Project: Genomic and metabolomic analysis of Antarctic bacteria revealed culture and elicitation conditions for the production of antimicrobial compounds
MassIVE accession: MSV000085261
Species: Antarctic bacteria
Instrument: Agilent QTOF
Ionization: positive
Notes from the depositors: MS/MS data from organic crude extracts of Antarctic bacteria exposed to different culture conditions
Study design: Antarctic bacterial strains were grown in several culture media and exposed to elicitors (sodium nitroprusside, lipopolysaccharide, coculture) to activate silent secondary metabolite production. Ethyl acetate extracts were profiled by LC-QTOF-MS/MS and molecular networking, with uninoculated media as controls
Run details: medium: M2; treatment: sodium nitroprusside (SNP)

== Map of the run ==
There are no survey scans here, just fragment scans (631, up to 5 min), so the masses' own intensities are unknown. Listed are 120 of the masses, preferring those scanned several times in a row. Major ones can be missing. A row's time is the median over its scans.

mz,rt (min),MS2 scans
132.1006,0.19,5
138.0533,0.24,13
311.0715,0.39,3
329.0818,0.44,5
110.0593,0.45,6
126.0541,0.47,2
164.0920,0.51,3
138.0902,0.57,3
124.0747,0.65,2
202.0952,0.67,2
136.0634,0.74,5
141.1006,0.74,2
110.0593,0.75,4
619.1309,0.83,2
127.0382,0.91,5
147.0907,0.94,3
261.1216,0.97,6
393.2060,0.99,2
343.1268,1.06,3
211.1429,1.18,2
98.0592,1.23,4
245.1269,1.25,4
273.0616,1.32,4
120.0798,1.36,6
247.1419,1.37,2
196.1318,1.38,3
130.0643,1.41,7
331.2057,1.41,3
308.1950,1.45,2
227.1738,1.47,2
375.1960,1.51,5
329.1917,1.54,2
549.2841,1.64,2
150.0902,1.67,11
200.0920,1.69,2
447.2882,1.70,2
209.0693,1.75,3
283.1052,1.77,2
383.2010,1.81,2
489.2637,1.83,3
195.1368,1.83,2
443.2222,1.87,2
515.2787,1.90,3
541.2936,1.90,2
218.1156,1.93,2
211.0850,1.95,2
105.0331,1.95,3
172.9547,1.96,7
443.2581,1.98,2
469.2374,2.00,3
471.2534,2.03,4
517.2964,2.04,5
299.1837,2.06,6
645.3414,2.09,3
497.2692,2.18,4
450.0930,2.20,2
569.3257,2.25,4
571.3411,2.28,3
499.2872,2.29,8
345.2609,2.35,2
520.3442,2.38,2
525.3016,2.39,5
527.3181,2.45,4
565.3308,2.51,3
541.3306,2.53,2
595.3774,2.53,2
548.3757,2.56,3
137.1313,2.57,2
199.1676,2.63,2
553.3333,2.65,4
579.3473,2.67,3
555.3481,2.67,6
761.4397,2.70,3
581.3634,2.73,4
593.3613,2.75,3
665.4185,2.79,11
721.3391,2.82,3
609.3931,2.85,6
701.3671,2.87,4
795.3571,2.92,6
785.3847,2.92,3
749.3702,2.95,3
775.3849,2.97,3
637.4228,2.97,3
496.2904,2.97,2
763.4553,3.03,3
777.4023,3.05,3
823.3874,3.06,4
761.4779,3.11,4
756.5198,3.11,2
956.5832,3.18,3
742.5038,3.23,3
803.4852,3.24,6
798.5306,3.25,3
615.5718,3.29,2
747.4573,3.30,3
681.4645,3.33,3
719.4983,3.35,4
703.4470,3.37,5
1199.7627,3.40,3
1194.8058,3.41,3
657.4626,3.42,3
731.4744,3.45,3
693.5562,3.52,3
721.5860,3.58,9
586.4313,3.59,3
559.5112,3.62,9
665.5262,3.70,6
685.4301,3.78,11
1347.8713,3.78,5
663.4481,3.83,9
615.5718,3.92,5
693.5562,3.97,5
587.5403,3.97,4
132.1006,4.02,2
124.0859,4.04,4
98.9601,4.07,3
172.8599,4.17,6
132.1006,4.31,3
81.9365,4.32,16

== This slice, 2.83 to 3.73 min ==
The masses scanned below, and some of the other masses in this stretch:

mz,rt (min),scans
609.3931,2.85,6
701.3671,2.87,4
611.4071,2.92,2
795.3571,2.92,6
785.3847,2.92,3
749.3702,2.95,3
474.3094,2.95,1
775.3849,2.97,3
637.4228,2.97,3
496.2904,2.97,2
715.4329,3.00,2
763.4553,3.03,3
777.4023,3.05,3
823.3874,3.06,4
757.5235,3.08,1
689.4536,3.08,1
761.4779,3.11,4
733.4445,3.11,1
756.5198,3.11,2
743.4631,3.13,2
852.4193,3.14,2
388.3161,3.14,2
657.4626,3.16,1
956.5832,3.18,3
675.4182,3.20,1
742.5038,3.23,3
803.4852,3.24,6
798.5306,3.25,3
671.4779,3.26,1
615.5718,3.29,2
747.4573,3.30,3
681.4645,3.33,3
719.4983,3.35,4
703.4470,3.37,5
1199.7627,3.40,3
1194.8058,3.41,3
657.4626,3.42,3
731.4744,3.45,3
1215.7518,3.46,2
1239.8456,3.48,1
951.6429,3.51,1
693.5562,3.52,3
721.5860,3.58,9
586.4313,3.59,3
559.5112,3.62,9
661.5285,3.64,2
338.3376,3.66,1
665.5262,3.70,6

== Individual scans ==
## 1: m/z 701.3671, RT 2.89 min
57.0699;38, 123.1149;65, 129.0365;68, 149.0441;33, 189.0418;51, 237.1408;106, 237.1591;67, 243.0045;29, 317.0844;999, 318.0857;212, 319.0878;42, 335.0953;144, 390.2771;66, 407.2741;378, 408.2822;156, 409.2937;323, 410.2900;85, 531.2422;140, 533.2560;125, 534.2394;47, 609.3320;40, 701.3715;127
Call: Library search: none. Formula candidates: C41H48F3N4O3+ 0.47.

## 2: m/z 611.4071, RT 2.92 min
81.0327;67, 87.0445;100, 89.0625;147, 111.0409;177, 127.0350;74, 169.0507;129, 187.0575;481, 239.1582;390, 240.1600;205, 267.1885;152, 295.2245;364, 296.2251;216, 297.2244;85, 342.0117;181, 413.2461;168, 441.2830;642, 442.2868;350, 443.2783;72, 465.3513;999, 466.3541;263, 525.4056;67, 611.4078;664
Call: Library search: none. Formula: undetermined. Losses from the precursor: C6H10O4 to 465.3513. Small ions: 87.0445 C4H7O2+.

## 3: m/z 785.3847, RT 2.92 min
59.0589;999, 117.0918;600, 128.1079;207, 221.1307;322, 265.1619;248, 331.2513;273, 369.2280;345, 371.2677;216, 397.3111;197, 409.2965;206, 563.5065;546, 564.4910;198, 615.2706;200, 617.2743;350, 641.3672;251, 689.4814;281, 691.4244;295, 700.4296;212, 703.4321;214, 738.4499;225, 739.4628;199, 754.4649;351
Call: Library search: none. Formula: undetermined. Small ions: 128.1079 C7H14NO+, 117.0918 C6H13O2+, 59.0589 C2H7N2+.

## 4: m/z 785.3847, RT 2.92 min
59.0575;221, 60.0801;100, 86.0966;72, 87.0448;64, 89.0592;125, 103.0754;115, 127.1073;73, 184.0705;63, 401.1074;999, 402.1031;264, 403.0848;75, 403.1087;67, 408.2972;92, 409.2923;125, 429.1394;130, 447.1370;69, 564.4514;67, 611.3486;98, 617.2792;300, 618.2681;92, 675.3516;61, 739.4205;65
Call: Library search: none. Formula: undetermined. Small ions: 89.0592 C4H9O2+, 87.0448 C4H7O2+, 86.0966 C5H12N+, 60.0801 C3H10N+.

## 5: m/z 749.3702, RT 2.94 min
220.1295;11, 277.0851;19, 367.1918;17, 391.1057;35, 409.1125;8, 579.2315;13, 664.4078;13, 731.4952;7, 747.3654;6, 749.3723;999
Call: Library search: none. Formula: undetermined.

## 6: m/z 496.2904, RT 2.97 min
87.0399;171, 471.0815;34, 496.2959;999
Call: Ion formula probably C28H44NNaO3P+. This ion alone may not settle the call.

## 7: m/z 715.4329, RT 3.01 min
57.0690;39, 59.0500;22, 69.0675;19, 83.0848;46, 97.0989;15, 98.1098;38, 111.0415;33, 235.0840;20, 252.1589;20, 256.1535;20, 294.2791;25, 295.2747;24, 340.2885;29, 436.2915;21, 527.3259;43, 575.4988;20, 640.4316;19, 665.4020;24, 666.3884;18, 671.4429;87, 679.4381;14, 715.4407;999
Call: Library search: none. Formula: undetermined. Losses from the precursor: CO2 to 671.4429. Small ions: 83.0848 C6H11+, 59.0500 C3H7O+, 57.0690 C4H9+.

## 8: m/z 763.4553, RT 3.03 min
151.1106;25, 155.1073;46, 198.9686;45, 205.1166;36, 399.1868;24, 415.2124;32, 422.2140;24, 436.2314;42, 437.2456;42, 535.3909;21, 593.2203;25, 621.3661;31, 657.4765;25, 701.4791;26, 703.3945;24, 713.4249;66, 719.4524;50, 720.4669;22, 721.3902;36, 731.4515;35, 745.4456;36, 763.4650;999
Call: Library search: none. Formula: undetermined. Losses from the precursor: H2O to 745.4456. Small ions: 155.1073 C9H15O2+.

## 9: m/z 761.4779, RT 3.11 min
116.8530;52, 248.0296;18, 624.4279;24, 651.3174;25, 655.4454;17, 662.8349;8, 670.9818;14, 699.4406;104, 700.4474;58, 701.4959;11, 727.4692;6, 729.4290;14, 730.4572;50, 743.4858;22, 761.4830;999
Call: Ion formula probably C41H70NaO11+. This ion alone may not settle the call.

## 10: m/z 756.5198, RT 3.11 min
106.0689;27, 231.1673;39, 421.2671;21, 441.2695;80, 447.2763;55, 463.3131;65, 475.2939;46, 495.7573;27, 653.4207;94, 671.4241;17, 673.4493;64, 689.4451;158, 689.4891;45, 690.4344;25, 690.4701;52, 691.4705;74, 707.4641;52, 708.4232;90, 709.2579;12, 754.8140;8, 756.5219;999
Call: Ion formula probably C41H75NO9P+. This scan alone may not settle the call.

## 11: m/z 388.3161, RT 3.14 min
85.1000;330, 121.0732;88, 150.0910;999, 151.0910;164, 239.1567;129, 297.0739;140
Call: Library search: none. Formula candidates: C25H42NO2+ 0.17. Small ions: 85.1000 C6H13+.

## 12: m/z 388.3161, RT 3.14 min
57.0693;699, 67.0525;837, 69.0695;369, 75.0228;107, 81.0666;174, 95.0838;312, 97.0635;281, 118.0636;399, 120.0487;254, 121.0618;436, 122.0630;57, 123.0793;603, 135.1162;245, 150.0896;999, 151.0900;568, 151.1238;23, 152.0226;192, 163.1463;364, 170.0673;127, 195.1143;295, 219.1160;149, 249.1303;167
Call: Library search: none. Formula: undetermined. Small ions: 69.0695 C5H9+, 57.0693 C4H9+.

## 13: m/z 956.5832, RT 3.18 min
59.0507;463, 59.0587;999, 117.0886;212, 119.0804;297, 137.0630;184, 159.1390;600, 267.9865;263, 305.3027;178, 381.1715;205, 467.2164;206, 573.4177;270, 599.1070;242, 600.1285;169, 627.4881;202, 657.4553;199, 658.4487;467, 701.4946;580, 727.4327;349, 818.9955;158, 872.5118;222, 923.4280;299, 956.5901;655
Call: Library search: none. Formula: undetermined. Small ions: 159.1390 C9H19O2+, 59.0587 C2H7N2+.

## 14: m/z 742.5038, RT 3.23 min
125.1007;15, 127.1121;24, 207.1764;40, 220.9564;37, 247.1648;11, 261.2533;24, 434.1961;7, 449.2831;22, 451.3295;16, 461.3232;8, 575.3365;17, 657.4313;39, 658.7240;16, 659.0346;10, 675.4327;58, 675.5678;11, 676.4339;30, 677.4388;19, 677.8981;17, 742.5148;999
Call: Ion formula probably C40H72NO11+. This scan alone may not settle the call.

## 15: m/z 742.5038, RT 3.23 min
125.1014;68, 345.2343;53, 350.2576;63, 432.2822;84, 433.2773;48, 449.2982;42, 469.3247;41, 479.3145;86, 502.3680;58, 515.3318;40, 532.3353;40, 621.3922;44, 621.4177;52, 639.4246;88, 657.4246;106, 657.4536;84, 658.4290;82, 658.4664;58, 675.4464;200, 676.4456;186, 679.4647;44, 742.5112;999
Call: Ion formula probably C40H72NO11+. This scan alone may not settle the call.

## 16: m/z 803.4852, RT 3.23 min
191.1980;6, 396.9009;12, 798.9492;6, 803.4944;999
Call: Ion formula probably C43H72NaO12+. This ion alone may not settle the call.

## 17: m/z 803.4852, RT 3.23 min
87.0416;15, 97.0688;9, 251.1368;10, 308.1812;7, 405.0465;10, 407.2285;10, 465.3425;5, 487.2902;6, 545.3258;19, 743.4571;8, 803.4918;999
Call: Ion formula probably C43H72NaO12+. This ion alone may not settle the call.

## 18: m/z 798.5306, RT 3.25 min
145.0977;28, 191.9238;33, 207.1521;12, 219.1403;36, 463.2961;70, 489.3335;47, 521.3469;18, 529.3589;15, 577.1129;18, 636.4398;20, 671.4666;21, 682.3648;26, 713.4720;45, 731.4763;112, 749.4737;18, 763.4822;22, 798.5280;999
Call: Ion formula probably C43H76NO12+. This scan alone may not settle the call.

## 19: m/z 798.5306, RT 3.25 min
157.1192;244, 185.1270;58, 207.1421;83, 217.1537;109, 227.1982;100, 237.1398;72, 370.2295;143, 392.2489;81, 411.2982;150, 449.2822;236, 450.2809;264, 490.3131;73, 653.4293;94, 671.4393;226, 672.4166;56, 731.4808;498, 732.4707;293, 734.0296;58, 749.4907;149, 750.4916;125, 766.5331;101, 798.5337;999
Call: Ion formula probably C43H76NO12+. This scan alone may not settle the call.

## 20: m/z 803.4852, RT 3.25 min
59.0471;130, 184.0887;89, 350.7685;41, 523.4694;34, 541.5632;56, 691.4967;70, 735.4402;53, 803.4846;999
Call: Ion formula probably C43H72NaO12+. This ion alone may not settle the call.

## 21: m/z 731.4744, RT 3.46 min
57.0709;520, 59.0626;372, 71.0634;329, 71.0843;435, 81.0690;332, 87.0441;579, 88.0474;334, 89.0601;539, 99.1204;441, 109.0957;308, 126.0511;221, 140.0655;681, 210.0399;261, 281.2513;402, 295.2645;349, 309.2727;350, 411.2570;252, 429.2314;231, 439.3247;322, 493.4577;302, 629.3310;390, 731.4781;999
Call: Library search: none. Formula: undetermined. Small ions: 89.0601 C4H9O2+, 87.0441 C4H7O2+, 71.0843 C5H11+, 57.0709 C4H9+. Commonly read as 89.0601 (polyethylene glycol unit), though other structures fit.

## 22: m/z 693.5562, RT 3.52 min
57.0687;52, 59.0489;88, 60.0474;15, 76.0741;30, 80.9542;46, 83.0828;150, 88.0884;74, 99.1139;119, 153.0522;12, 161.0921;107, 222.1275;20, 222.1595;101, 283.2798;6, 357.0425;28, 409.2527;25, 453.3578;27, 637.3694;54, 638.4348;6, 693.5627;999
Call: Ion C40H78NaO7+, likely [M+Na]+ of C40H78O7; structure open. This scan alone may not settle the call.

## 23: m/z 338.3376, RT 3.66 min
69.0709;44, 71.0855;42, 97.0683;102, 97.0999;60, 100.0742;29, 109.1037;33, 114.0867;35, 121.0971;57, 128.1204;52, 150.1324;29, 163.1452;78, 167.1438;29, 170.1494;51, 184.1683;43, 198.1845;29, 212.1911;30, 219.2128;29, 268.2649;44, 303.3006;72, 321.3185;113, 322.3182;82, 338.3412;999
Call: Ion formula probably C22H44NO+.

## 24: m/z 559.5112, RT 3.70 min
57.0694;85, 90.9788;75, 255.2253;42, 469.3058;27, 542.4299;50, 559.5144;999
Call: Ion C34H68N2NaO2+, likely [M+Na]+ of C34H68N2O2; structure open. This ion alone may not settle the call.

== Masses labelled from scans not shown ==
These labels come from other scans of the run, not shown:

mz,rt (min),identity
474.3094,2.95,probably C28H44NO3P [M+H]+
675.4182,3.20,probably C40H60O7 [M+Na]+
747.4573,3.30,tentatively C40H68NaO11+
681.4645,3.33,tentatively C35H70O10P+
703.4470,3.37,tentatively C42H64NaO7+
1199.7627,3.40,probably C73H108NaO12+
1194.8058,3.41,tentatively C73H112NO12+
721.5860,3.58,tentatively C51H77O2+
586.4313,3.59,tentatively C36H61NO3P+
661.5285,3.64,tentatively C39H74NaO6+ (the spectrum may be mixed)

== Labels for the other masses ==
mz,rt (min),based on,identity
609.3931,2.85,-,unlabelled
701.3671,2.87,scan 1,unlabelled
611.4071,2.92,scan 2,unlabelled
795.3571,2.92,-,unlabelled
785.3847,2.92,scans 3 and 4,unlabelled
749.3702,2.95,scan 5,unlabelled
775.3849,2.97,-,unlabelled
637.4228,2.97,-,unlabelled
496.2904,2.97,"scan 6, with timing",probably [M+Na]+ of the molecule that gives 474.3094 (C28H44NO3P)
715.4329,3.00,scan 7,unlabelled
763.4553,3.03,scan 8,unlabelled
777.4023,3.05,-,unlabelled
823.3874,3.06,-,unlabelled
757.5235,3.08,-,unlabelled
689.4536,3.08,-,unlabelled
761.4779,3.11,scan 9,tentatively C41H70NaO11+
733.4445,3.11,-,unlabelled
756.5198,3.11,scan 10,tentatively C41H75NO9P+
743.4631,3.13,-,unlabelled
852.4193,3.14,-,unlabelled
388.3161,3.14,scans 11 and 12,unlabelled
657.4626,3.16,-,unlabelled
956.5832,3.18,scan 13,unlabelled
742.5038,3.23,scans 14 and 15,tentatively C40H72NO11+
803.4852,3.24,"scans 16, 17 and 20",tentatively C43H72NaO12+
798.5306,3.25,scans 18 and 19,tentatively C43H76NO12+
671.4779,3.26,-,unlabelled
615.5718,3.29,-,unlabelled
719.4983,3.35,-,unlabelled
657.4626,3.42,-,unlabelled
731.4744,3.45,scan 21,unlabelled
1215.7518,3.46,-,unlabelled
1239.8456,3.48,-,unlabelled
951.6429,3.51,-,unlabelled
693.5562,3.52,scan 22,probably C40H78O7 [M+Na]+
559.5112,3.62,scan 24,probably C34H68N2O2 [M+Na]+
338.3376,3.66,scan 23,tentatively C22H44NO+
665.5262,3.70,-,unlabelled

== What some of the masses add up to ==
- At 2.95 min, 2 masses probably come from one molecule, C28H44NO3P: 474.3094 [M+H]+ and 496.2904 [M+Na]+.